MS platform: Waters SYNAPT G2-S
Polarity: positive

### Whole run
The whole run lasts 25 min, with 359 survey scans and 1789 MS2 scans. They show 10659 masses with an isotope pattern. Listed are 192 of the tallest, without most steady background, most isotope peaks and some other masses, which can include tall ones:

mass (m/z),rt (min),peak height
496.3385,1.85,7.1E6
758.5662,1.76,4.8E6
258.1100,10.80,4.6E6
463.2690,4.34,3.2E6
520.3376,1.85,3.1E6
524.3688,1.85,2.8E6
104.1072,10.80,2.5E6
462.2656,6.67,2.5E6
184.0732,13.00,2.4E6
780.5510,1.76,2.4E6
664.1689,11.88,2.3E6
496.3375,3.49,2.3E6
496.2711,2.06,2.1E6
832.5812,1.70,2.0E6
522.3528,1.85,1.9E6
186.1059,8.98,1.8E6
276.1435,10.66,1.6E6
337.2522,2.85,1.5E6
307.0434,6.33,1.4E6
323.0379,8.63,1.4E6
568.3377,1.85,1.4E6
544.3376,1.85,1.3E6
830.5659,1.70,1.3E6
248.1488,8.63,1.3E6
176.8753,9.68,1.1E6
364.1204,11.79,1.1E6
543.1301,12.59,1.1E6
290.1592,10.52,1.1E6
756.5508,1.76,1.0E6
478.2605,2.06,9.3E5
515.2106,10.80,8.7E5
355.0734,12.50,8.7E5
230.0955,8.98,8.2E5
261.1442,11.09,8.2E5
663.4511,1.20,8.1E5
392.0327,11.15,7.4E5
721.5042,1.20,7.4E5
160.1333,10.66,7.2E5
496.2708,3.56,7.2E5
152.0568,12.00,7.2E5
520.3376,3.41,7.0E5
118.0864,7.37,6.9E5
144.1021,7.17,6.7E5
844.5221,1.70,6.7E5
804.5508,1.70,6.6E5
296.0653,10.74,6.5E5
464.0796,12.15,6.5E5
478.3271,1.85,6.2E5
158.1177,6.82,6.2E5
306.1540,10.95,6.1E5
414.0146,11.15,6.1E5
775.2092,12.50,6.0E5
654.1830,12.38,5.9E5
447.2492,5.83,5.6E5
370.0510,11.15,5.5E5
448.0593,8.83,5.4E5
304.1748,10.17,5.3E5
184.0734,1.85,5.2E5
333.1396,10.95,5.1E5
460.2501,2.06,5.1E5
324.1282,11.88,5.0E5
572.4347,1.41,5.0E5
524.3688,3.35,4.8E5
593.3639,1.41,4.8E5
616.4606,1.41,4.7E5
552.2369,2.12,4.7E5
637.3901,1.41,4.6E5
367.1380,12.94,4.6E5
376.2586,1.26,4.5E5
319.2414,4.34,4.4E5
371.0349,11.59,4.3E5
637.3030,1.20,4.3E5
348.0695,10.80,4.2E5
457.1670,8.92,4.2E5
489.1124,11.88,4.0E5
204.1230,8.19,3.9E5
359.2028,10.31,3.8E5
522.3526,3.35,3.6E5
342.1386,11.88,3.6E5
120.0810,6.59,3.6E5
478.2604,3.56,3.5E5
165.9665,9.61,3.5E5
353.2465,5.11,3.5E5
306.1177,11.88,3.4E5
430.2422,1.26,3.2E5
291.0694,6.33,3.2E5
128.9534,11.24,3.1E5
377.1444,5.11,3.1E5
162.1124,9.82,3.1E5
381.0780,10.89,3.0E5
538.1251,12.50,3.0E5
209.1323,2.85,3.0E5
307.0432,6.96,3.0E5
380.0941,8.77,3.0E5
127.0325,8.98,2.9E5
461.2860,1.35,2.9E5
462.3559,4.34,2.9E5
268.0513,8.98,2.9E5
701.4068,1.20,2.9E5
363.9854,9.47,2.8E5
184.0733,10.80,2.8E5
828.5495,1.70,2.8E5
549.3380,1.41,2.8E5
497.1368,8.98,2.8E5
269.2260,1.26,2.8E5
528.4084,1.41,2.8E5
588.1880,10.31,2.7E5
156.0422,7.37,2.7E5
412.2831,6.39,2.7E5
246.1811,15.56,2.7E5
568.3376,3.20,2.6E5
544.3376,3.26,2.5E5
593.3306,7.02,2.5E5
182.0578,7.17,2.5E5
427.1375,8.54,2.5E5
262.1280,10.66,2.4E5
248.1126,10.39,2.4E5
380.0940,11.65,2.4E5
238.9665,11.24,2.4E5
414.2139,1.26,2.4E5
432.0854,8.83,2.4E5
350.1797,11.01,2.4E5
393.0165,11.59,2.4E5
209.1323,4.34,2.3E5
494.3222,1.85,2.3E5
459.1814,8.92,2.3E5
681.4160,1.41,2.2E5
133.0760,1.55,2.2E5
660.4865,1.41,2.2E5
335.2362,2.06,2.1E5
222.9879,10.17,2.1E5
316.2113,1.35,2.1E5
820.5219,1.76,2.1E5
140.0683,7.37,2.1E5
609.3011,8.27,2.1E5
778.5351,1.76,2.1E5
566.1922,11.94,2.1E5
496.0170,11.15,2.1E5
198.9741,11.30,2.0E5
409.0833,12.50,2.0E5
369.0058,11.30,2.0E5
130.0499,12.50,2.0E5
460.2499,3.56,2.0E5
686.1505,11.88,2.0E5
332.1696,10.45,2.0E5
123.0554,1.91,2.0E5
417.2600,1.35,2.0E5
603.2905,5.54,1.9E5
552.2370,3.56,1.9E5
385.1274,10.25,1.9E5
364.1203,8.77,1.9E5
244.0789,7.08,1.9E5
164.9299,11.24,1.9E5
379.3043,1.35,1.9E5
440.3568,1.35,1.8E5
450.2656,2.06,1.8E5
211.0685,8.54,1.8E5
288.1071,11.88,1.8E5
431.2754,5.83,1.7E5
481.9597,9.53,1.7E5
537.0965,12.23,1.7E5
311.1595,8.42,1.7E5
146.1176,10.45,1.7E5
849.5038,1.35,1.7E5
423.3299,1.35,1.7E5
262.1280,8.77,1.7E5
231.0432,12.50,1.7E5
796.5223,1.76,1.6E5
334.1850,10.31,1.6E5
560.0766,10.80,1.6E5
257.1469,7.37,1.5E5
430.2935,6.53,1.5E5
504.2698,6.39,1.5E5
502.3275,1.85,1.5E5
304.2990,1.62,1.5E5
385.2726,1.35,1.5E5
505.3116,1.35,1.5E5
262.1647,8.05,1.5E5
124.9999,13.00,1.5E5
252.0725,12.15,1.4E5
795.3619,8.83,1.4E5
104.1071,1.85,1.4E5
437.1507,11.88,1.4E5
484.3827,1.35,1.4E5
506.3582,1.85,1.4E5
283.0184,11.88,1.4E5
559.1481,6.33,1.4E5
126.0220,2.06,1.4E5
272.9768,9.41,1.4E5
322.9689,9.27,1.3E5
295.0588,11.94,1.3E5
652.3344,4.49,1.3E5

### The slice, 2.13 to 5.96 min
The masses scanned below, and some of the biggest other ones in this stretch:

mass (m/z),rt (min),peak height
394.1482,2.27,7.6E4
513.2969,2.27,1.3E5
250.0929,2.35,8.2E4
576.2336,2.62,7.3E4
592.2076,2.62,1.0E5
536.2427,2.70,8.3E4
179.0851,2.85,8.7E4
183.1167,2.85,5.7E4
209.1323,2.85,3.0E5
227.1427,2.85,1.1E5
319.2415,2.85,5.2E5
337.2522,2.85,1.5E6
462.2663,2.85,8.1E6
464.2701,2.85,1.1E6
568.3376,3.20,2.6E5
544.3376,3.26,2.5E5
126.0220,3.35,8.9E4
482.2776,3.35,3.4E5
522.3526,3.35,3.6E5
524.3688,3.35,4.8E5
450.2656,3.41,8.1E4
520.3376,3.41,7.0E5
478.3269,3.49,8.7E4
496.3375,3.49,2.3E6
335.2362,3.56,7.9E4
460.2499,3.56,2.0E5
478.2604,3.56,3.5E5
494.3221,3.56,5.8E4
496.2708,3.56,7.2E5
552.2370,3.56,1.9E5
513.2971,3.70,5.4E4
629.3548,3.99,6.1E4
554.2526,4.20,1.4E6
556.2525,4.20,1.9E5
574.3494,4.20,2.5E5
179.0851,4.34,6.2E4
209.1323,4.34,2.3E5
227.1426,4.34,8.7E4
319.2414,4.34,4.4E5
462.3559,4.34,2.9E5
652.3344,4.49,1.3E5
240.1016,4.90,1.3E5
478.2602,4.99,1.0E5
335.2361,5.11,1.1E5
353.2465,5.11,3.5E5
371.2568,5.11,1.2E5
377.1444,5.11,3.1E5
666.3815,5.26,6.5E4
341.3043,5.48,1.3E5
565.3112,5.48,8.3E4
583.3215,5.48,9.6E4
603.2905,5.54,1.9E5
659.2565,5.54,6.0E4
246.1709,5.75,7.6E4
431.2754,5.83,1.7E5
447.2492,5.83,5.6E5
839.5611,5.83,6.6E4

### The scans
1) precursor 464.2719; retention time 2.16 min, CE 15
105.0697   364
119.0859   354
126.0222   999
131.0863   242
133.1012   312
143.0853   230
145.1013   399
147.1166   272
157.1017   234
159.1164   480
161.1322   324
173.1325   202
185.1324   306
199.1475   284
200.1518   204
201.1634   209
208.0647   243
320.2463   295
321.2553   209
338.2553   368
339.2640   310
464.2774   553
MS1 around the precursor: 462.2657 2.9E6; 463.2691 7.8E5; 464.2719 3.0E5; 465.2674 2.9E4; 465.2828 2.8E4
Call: Low-mass fragments fit 173.1325 C13H17+, 161.1322 C12H17+, 159.1164 C12H15+, 157.1017 C12H13+, 147.1166 C11H15+, 145.1013 C11H13+, 143.0853 C11H11+, 133.1012 C10H13+, 131.0863 C10H11+, 119.0859 C9H11+, 105.0697 C8H9+.

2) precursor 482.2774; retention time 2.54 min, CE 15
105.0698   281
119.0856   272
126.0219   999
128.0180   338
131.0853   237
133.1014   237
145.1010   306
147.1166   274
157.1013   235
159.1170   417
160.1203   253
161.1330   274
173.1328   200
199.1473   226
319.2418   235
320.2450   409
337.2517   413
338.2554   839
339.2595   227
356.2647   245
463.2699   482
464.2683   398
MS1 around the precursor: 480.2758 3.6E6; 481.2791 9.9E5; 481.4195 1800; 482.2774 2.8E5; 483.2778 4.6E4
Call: Losses from the precursor: H2O to 464.2683. Low-mass fragments fit 173.1328 C13H17+, 161.1330 C12H17+, 159.1170 C12H15+, 157.1013 C12H13+, 147.1166 C11H15+, 145.1010 C11H13+, 133.1014 C10H13+, 131.0853 C10H11+, 119.0856 C9H11+, 105.0698 C8H9+.

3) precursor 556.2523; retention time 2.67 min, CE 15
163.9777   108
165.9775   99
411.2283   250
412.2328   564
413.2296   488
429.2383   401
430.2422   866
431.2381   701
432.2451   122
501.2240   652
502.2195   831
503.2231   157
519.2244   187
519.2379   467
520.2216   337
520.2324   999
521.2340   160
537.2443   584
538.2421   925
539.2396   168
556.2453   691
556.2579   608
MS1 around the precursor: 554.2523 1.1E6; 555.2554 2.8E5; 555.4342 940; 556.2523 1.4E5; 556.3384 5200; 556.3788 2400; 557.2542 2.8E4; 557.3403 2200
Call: Losses from the precursor: H2O to 538.2421, 2 H2O to 520.2324.

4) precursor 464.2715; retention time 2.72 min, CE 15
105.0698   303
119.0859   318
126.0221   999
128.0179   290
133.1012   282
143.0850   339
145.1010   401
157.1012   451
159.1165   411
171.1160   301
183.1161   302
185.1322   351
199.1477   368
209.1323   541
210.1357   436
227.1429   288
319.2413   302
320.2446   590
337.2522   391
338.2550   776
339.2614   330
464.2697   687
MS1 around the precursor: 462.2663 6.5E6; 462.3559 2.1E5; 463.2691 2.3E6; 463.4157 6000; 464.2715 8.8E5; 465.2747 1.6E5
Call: Tentative composition C26H40NO4S+. What was isolated is the M+2 isotope of that ion. Estimated probability 0.62.

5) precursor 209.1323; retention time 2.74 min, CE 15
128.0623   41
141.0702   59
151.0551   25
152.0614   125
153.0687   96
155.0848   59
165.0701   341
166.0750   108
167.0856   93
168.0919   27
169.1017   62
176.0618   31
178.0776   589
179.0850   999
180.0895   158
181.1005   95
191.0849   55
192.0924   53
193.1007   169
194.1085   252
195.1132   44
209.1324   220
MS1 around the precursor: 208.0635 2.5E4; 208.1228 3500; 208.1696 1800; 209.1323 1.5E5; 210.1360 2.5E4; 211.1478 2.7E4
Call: Tentative composition C16H17+. This ion alone may not settle the call. Estimated probability 0.66.
Peak assignments: 141.0702: C11H9+ loss of C5H8; 152.0614: C12H8+•; 155.0848: C12H11+ loss of C4H6; 165.0701: C13H9+ loss of C3H8; 167.0856: C13H11+ loss of C3H6; 169.1017: C13H13+ loss of C3H4; 179.0850: C14H11+ loss of C2H6; 181.1005: C14H13+ loss of C2H4; 193.1007: C15H13+ loss of CH4; 194.1085: C15H14+•; 209.1324: precursor

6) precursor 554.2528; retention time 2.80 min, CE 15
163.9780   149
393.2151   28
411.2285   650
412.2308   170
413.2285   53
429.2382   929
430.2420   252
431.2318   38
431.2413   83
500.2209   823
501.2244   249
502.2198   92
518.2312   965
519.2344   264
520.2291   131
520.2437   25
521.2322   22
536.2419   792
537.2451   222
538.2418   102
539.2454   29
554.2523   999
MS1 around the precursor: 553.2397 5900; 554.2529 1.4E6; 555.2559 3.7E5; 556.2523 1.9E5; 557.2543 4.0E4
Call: Ion C26H45KNO7S+, likely [M+K]+ of C26H45NO7S; structure open. This ion alone may not settle the call. Estimated probability 0.78.
Peak assignments: 163.9780: C2H7KNO3S+; 411.2285: C24H36KO3+; 429.2382: C24H38KO4+; 431.2413: C20H40KO7+; 518.2312: C26H41KNO5S+ loss of 2 H2O; 536.2419: C26H43KNO6S+ loss of H2O; 554.2523: precursor

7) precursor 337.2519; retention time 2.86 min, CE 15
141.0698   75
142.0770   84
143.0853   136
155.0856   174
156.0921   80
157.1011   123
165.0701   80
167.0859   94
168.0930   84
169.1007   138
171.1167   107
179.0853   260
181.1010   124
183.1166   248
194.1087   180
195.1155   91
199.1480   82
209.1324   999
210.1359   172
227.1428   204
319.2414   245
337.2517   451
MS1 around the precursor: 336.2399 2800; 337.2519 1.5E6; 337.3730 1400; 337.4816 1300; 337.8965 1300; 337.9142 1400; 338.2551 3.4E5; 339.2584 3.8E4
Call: Probably not a sample metabolite as such: calcium adduct ion, CaC18H37N2O+. Estimated probability 0.60.

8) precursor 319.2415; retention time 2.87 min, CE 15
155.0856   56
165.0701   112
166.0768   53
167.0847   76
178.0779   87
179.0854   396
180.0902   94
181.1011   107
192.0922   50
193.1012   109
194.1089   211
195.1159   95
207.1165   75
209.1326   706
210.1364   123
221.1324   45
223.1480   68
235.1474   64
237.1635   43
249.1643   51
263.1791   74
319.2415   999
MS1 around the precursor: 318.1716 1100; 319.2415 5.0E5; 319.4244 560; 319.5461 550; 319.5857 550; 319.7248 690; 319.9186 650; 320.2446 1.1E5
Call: Tentative composition C24H31+. May be an in-source fragment. Estimated probability 0.81.
Peak assignments: 155.0856: C12H11+; 165.0701: C13H9+; 167.0847: C13H11+; 178.0779: C14H10+•; 179.0854: C14H11+; 181.1011: C14H13+; 193.1012: C15H13+; 194.1089: C15H14+•; 195.1159: C15H15+; 207.1165: C16H15+; 209.1326: C16H17+; 221.1324: C17H17+ loss of C7H14; 223.1480: C17H19+ loss of C7H12; 235.1474: C18H19+ loss of C6H12; 237.1635: C18H21+ loss of C6H10; 249.1643: C19H21+ loss of C5H10; 263.1791: C20H23+ loss of C4H8; 319.2415: precursor

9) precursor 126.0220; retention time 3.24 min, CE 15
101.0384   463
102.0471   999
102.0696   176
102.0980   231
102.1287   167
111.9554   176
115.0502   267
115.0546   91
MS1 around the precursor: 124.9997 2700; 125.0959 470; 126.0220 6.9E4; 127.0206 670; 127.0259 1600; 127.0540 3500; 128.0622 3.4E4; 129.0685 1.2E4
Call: Unknown.

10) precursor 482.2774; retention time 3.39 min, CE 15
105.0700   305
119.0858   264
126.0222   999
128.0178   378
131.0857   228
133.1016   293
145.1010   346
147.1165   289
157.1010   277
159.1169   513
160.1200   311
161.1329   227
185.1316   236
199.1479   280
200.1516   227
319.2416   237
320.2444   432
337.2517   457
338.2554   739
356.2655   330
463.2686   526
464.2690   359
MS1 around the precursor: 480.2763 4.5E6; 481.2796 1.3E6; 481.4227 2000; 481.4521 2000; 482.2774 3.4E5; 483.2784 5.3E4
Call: Losses from the precursor: H2O to 464.2690. Low-mass fragments fit 161.1329 C12H17+, 159.1169 C12H15+, 157.1010 C12H13+, 147.1165 C11H15+, 145.1010 C11H13+, 133.1016 C10H13+, 131.0857 C10H11+, 119.0858 C9H11+, 105.0700 C8H9+.

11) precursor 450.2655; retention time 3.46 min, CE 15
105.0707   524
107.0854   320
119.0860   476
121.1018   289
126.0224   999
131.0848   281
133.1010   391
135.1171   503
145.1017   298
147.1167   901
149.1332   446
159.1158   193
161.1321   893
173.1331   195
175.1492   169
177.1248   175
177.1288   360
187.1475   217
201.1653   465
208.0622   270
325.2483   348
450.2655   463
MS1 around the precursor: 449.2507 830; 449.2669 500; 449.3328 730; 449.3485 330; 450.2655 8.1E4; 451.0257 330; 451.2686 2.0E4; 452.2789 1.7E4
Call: [M+H-2H2O]+ of C25H43NO6S; probably CC(CC(=O)NCCS(=O)(=O)O)C1CCC2C3C(O)CC4CC(O)CCC4(C)C3CCC12C or a near isomer. Estimated probability 0.76.
Peak assignments: 105.0707: C8H9+; 107.0854: C8H11+; 119.0860: C9H11+; 121.1018: C9H13+; 126.0224: C2H8NO3S+; 131.0848: C10H11+; 133.1010: C10H13+; 135.1171: C10H15+; 145.1017: C11H13+; 147.1167: C11H15+; 149.1332: C11H17+; 161.1321: C12H17+; 173.1331: C13H17+; 175.1492: C13H19+; 187.1475: C14H19+; 450.2655: precursor

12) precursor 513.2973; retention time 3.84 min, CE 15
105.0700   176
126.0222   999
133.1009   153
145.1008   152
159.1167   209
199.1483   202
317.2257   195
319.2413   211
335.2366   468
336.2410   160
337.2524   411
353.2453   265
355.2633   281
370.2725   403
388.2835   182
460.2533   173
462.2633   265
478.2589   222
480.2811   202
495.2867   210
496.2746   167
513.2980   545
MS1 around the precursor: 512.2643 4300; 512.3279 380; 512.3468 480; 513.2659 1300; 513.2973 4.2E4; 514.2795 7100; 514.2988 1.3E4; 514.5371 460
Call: Tentative composition C26H45N2O6S+. Estimated probability 0.54.
Candidates for C26H44N2O6S [M+H]+, with the chance of each: 0.12 CC(CCC(=O)NCCS(=O)(=O)O)C1CCC2C3C(=NO)CC4CC(O)CCC4(C)C3CCC12C (in silico); 0.88 something else
Peak assignments: 105.0700: C8H9+; 126.0222: C2H8NO3S+; 133.1009: C10H13+; 145.1008: C11H13+; 159.1167: C12H15+; 199.1483: C15H19+; 355.2633: C24H35O2+; 370.2725: C24H36NO2+; 388.2835: C24H38NO3+; 460.2533: C26H38NO4S+ loss of 2 H2O + NH3; 495.2867: C26H43N2O5S+ loss of H2O; 496.2746: C26H42NO6S+ loss of NH3; 513.2980: precursor

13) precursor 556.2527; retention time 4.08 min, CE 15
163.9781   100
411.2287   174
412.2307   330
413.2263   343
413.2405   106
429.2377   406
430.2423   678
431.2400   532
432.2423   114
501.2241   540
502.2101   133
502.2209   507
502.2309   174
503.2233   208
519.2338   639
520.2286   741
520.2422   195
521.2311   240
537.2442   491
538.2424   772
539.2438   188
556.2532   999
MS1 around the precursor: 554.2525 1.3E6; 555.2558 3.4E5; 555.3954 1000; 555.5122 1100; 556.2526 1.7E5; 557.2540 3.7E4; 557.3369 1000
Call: Losses from the precursor: H2O to 538.2424, 3 H2O to 502.2209.

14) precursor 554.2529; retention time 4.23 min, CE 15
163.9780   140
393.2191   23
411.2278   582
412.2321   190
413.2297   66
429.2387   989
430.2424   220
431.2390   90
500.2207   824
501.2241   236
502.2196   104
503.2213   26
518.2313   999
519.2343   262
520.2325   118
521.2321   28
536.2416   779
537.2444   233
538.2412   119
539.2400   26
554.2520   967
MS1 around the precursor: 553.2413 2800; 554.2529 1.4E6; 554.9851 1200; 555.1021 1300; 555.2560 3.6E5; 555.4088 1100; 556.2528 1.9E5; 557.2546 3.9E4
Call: [M+K]+ of C26H45NO7S; probably Taurocholic acid, CC(CCC(=O)NCCS(=O)(=O)O)C1CCC2C3C(O)CC4CC(O)CCC4(C)C3CC(O)C12C or a near isomer. This ion alone may not settle the call. Estimated probability 0.71.
Peak assignments: 163.9780: C2H7KNO3S+; 411.2278: C24H36KO3+; 429.2387: C24H38KO4+; 518.2313: C26H41KNO5S+ loss of 2 H2O; 536.2416: C26H43KNO6S+ loss of H2O; 554.2520: precursor

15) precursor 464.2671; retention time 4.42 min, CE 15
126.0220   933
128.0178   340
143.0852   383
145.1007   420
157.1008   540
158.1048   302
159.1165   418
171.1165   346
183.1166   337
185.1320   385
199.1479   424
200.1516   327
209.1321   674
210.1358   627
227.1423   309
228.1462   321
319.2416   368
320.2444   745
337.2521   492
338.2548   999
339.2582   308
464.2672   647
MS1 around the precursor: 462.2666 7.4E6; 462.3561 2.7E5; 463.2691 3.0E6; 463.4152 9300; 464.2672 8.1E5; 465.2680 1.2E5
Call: Low-mass fragments fit 171.1165 C13H15+, 159.1165 C12H15+, 157.1008 C12H13+, 145.1007 C11H13+, 143.0852 C11H11+.

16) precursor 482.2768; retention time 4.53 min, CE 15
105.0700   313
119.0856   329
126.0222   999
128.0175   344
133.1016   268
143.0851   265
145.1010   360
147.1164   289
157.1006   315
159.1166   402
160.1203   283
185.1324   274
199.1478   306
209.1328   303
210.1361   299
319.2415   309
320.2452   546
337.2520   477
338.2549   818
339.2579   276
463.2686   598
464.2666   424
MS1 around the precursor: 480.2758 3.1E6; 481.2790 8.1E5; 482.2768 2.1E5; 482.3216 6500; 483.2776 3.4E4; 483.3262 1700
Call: Losses from the precursor: H2O to 464.2666. Low-mass fragments fit 159.1166 C12H15+, 157.1006 C12H13+, 147.1164 C11H15+, 145.1010 C11H13+, 143.0851 C11H11+, 133.1016 C10H13+, 119.0856 C9H11+, 105.0700 C8H9+.

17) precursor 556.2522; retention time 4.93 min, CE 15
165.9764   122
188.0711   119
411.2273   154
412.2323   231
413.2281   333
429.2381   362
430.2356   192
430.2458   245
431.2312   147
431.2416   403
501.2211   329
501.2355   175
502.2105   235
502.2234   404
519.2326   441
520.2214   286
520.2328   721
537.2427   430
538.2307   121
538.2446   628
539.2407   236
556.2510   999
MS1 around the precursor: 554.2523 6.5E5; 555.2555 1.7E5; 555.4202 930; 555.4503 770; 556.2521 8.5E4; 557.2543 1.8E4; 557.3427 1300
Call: Losses from the precursor: H2O to 538.2446, 2 H2O to 520.2328, 3 H2O to 502.2234.

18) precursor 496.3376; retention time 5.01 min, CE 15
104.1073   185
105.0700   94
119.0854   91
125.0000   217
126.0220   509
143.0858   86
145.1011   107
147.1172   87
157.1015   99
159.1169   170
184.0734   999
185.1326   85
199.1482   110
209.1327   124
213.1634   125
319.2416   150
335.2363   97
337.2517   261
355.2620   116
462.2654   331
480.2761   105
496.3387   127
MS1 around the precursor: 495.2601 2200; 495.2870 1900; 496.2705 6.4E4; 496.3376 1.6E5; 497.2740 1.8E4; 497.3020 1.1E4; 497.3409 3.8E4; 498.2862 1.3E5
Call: Fragments are those of a lysophosphatidylcholine. Mass fits LPC 16:0, C24H50NO7P, as [M+H]+.
Peak assignments: 104.1073: C5H14NO+; 105.0700: C8H9+; 119.0854: C9H11+; 125.0000: C2H6O4P+; 143.0858: C11H11+; 145.1011: C11H13+; 147.1172: C11H15+; 157.1015: C12H13+; 159.1169: C12H15+; 184.0734: C5H15NO4P+; 185.1326: C14H17+; 199.1482: C15H19+; 209.1327: C16H17+; 213.1634: C16H21+; 319.2416: C17H36O3P+; 335.2363: C17H36O4P+; 337.2517: C17H38O4P+; 355.2620: C17H40O5P+; 496.3387: precursor

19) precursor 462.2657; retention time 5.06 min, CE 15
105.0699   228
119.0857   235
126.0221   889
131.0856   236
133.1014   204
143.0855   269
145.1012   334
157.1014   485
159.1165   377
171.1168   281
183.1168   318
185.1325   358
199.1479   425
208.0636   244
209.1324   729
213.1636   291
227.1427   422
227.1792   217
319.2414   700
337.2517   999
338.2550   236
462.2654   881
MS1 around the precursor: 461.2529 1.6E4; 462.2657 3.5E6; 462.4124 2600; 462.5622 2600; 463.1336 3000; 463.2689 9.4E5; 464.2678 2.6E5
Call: Level 3: related to the [M+H-2H2O]+ ion of Taurodeoxycholic acid, CC(CCC(=O)NCCS(=O)(=O)O)C1CCC2C3CCC4CC(O)CCC4(C)C3CC(O)C12C, with -H2 (-2.0157 Da). Ion formula C26H40NO4S+. The formula is firmer than the structure.
Peak assignments: 105.0699: C8H9+; 119.0857: C9H11+; 126.0221: C2H8NO3S+; 131.0856: C10H11+; 133.1014: C10H13+; 143.0855: C11H11+; 145.1012: C11H13+; 157.1014: C12H13+; 159.1165: C12H15+; 171.1168: C13H15+; 183.1168: C14H15+; 185.1325: C14H17+; 199.1479: C15H19+; 208.0636: C7H14NO4S+; 209.1324: C16H17+; 213.1636: C16H21+; 227.1427: C16H19O+; 227.1792: C17H23+; 319.2414: C24H31+; 337.2517: C24H33O+; 462.2654: precursor

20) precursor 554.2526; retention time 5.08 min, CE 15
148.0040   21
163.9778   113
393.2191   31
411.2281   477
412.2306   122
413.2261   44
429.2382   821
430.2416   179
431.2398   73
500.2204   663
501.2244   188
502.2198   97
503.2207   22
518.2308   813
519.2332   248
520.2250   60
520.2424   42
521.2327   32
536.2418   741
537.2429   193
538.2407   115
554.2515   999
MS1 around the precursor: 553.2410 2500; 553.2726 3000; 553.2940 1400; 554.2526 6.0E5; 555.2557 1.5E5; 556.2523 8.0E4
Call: [M+K]+ of C26H45NO7S; a weak lead is Taurocholic acid, CC(CCC(=O)NCCS(=O)(=O)O)C1CCC2C3C(O)CC4CC(O)CCC4(C)C3CC(O)C12C or something close to it. This ion alone may not settle the call. Estimated probability 0.65.
Peak assignments: 163.9778: C2H7KNO3S+; 411.2281: C24H36KO3+; 413.2261: C24H38KOS+; 429.2382: C24H38KO4+; 518.2308: C26H41KNO5S+ loss of 2 H2O; 536.2418: C26H43KNO6S+ loss of H2O; 554.2515: precursor

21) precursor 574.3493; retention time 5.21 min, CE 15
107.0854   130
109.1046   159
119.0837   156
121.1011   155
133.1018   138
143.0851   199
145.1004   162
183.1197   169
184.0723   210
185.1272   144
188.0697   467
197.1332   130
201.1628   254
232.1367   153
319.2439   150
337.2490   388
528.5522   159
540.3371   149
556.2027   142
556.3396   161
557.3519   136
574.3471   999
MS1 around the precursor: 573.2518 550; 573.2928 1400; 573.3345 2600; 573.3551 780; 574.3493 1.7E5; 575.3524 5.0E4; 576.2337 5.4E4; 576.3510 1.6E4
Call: Losses from the precursor: H2O to 556.3396. Low-mass fragments fit 145.1004 C11H13+, 143.0851 C11H11+, 133.1018 C10H13+, 121.1011 C9H13+, 107.0854 C8H11+.

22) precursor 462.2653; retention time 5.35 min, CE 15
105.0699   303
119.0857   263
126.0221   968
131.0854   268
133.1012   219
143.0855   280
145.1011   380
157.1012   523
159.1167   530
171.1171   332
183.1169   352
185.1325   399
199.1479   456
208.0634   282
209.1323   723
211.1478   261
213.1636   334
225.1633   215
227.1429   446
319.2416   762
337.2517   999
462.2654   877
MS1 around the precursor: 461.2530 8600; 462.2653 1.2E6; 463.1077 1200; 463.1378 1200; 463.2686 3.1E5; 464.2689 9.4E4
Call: Level 3: related to the [M+H-2H2O]+ ion of Taurodeoxycholic acid, CC(CCC(=O)NCCS(=O)(=O)O)C1CCC2C3CCC4CC(O)CCC4(C)C3CC(O)C12C, with -H2 (-2.0157 Da). Ion formula C26H40NO4S+. The link is tentative.
Peak assignments: 105.0699: C8H9+; 119.0857: C9H11+; 126.0221: C2H8NO3S+; 131.0854: C10H11+; 133.1012: C10H13+; 143.0855: C11H11+; 145.1011: C11H13+; 157.1012: C12H13+; 159.1167: C12H15+; 171.1171: C13H15+; 183.1169: C14H15+; 185.1325: C14H17+; 199.1479: C15H19+; 208.0634: C7H14NO4S+; 209.1323: C16H17+; 211.1478: C16H19+; 213.1636: C16H21+; 225.1633: C17H21+; 227.1429: C16H19O+; 319.2416: C24H31+; 337.2517: C24H33O+; 462.2654: precursor

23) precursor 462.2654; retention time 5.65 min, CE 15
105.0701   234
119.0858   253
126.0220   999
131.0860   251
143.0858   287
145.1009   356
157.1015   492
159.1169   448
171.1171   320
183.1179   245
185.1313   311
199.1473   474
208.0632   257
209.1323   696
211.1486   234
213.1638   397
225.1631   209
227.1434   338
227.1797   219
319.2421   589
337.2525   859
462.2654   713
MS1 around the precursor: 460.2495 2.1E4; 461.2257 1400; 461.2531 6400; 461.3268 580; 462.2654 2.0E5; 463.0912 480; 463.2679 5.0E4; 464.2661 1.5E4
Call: Tentative composition C26H40NO4S+. Estimated probability 0.64.
Peak assignments: 105.0701: C8H9+; 119.0858: C9H11+; 126.0220: C2H8NO3S+; 131.0860: C10H11+; 143.0858: C11H11+; 145.1009: C11H13+; 157.1015: C12H13+; 159.1169: C12H15+; 171.1171: C13H15+; 183.1179: C14H15+; 199.1473: C15H19+; 208.0632: C7H14NO4S+; 209.1323: C16H17+; 211.1486: C16H19+; 213.1638: C16H21+; 225.1631: C17H21+; 227.1434: C16H19O+; 227.1797: C17H23+; 319.2421: C24H31+; 337.2525: C24H33O+; 462.2654: precursor

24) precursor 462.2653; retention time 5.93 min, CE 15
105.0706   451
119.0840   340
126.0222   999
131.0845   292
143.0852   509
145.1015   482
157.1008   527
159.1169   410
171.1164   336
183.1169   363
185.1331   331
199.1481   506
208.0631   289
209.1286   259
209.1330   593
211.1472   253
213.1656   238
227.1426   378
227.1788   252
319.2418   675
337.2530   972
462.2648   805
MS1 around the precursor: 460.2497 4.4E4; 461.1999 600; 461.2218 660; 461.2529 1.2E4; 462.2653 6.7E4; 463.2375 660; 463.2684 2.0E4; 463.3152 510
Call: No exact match. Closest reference: Taurodeoxycholic acid, CC(CCC(=O)NCCS(=O)(=O)O)C1CCC2C3CCC4CC(O)CCC4(C)C3CC(O)C12C ([M+H-2H2O]+ 464.2829), shifted by -2.0157 (-H2). Ion formula C26H40NO4S+. Treat the relationship as a lead only.
Peak assignments: 105.0706: C8H9+; 126.0222: C2H8NO3S+; 143.0852: C11H11+; 145.1015: C11H13+; 157.1008: C12H13+; 159.1169: C12H15+; 171.1164: C13H15+; 183.1169: C14H15+; 185.1331: C14H17+; 199.1481: C15H19+; 208.0631: C7H14NO4S+; 209.1330: C16H17+; 211.1472: C16H19+; 227.1426: C16H19O+; 227.1788: C17H23+; 319.2418: C24H31+; 337.2530: C24H33O+; 462.2648: precursor

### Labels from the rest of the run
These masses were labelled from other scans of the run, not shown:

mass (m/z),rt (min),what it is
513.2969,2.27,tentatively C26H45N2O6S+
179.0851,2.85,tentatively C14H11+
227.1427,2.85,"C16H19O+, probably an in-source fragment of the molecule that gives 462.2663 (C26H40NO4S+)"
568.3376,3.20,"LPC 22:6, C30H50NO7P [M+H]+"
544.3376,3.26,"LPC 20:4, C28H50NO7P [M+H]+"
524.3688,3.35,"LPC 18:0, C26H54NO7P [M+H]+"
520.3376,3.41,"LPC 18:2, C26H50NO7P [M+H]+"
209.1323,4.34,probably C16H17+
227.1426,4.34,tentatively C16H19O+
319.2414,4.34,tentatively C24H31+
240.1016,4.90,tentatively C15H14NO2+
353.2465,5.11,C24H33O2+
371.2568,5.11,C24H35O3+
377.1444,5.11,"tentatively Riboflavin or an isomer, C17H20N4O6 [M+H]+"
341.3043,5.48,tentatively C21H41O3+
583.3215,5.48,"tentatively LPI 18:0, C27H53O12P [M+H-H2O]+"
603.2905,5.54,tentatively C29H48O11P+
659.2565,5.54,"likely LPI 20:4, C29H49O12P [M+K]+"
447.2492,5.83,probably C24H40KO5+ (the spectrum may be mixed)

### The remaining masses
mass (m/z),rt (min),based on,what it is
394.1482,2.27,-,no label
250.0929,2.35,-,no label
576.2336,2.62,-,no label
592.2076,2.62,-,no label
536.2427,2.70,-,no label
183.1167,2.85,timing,probably an in-source fragment of the molecule that gives 462.2663 (C26H40NO4S+)
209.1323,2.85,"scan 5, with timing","C16H17+, probably an in-source fragment of the molecule that gives 462.2663 (C26H40NO4S+)"
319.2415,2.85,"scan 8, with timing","C24H31+, probably an in-source fragment of the molecule that gives 462.2663 (C26H40NO4S+)"
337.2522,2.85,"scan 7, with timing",probably an in-source fragment of the molecule that gives 462.2663 (C26H40NO4S+)
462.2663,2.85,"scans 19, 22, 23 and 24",C26H40NO4S+
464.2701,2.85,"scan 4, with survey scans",probably an isotope peak of 462.2663
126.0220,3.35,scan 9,no label
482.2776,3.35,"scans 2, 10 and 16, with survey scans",probably an isotope peak of 480.2761
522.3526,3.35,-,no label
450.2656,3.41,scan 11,"likely CC(CC(=O)NCCS(=O)(=O)O)C1CCC2C3C(O)CC4CC(O)CCC4(C)C3CCC12C or an isomer, C25H43NO6S [M+H-2H2O]+"
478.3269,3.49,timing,probably [M+H-H2O]+ of the molecule that gives 496.3375 (LPC 16:0)
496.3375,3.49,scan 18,"LPC 16:0, C24H50NO7P [M+H]+"
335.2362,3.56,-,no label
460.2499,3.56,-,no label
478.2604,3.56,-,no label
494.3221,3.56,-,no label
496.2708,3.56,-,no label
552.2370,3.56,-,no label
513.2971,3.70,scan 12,tentatively C26H45N2O6S+
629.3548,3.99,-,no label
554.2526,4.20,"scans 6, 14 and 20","likely Taurocholic acid or an isomer, C26H45NO7S [M+K]+"
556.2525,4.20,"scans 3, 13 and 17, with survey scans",probably an isotope peak of 554.2526
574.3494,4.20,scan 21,no label
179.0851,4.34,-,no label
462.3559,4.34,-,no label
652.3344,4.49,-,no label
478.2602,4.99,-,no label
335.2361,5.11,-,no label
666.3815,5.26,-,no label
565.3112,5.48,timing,probably [M+H-2H2O]+ of the molecule that gives 583.3215 (tentatively LPI 18:0)
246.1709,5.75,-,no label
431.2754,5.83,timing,probably [M+Na]+ of the molecule that gives 447.2492 (C24H40O5)
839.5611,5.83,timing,probably [2M+Na]+ of the molecule that gives 447.2492 (C24H40O5)

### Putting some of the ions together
- At 3.49 min, 2 masses probably come from one molecule, LPC 16:0 (C24H50NO7P): 496.3375 [M+H]+ and 478.3269 [M+H-H2O]+.
- At 5.48 min, 2 masses probably come from one molecule, tentatively LPI 18:0 (C27H53O12P): 583.3215 [M+H-H2O]+ and 565.3112 [M+H-2H2O]+.
- At 5.83 min, 3 masses probably come from one molecule, C24H40O5: 447.2492 [M+K]+, 431.2754 [M+Na]+ and 839.5611 [2M+Na]+.